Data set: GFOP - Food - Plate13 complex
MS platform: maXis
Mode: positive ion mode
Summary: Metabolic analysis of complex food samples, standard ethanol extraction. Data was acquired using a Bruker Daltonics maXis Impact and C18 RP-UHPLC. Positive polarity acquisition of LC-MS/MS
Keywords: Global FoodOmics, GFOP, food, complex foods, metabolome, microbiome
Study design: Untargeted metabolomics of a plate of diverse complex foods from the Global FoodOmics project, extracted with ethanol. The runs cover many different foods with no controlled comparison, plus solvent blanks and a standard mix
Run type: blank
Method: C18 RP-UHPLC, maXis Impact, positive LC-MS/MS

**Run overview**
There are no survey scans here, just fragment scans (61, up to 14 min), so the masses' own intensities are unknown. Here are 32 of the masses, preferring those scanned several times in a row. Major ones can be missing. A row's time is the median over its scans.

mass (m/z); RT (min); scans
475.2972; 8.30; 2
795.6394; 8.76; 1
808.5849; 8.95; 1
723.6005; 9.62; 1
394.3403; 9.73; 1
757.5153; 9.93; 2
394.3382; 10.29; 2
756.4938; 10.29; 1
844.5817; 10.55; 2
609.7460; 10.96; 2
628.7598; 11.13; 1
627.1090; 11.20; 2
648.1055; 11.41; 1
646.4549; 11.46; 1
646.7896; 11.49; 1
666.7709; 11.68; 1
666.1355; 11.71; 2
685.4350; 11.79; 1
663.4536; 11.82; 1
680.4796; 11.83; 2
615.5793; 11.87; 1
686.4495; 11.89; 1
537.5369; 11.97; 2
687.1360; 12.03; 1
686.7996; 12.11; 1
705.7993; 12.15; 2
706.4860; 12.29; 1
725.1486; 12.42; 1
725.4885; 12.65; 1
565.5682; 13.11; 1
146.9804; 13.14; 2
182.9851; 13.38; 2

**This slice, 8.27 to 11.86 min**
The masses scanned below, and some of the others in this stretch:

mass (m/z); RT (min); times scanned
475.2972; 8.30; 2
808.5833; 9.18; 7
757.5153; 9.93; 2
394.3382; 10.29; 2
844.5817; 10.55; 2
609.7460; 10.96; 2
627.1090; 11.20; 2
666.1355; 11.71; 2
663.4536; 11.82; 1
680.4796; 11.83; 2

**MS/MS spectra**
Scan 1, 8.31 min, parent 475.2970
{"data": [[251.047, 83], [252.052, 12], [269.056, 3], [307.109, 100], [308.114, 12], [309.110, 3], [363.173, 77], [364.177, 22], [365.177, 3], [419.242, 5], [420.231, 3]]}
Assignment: C28H44O4P+; most likely C28H43O4P as [M+H]+. No structure assigned. Estimated probability 0.90. Class: Organic phosphoric acids and derivatives.
Peaks: 251.047: C12H12O4P+; 307.109: C16H20O4P+; 363.173: C20H28O4P+

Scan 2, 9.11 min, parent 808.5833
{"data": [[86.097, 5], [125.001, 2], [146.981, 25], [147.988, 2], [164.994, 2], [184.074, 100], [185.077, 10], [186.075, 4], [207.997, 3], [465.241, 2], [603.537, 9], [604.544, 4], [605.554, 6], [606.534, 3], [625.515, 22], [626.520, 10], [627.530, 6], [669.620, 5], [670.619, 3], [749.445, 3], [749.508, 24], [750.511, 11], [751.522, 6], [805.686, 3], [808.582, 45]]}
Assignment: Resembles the [M+Na]+ spectrum of PC 36:1 (m/z 810.5983); the precursor differs by -H2. Ion C44H84NNaO8P+, neutral C44H84NO8P. Treat the relationship as a lead only.
Peaks: 146.981: C2H5NaO4P+; 603.537: C39H71O4+; 749.508: C41H75NaO8P+ loss of C3H9N; 751.522: C41H77NaO8P+ loss of C3H7N; 808.582: C44H84NNaO8P+ precursor

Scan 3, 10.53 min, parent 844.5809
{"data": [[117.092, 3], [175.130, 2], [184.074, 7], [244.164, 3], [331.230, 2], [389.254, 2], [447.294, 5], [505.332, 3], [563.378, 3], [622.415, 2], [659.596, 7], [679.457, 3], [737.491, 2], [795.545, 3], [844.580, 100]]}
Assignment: Precursor ion composition C49H83NO8P+; no structure assigned.
Peaks: 117.092: C6H13O2+; 184.074: C5H15NO4P+; 331.230: C24H29N+•; 622.415: C39H59O4P+•; 659.596: C43H79O4+; 844.580: C49H83NO8P+ precursor

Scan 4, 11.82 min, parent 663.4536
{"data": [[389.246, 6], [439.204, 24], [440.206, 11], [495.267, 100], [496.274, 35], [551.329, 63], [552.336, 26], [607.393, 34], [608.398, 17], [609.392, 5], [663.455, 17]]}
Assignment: [M+H]+, C42H63O4P, CC(C)(C)c1ccc(OP(=O)(Oc2ccc(C(C)(C)C)cc2C(C)(C)C)Oc2ccc(C(C)(C)C)cc2C(C)(C)C)c(C(C)(C)C)c1, Tris(2,4-di-tert-butylphenyl)phosphate [level 2]. Class: Organic acids and derivatives / Organic phosphoric acids and derivatives.
Peaks: 439.204: C26H32O4P+; 495.267: C30H40O4P+; 496.274: C30H41O4P+•; 551.329: C34H48O4P+; 552.336: C34H49O4P+•; 607.393: C38H56O4P+ loss of C4H8; 608.398: C38H57O4P+•; 663.455: C42H64O4P+ precursor

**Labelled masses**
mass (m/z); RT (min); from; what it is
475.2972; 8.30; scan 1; probably C28H43O4P [M+H]+
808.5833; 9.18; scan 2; probably C44H84NO8P [M+Na]+
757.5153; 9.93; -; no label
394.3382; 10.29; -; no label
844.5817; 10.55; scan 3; C49H83NO8P+
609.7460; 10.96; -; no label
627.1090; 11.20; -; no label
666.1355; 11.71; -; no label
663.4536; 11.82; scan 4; putatively Tris(2,4-di-tert-butylphenyl)phosphate, C42H63O4P [M+H]+, usually a lab contaminant
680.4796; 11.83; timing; probably [M+NH4]+ of the molecule that gives 663.4536 (putatively Tris(2,4-di-tert-butylphenyl)phosphate), usually a lab contaminant

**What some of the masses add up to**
- At 11.82 min, 2 masses probably come from one molecule, putatively Tris(2,4-di-tert-butylphenyl)phosphate (C42H63O4P), usually a lab contaminant: 663.4536 [M+H]+ and 680.4796 [M+NH4]+.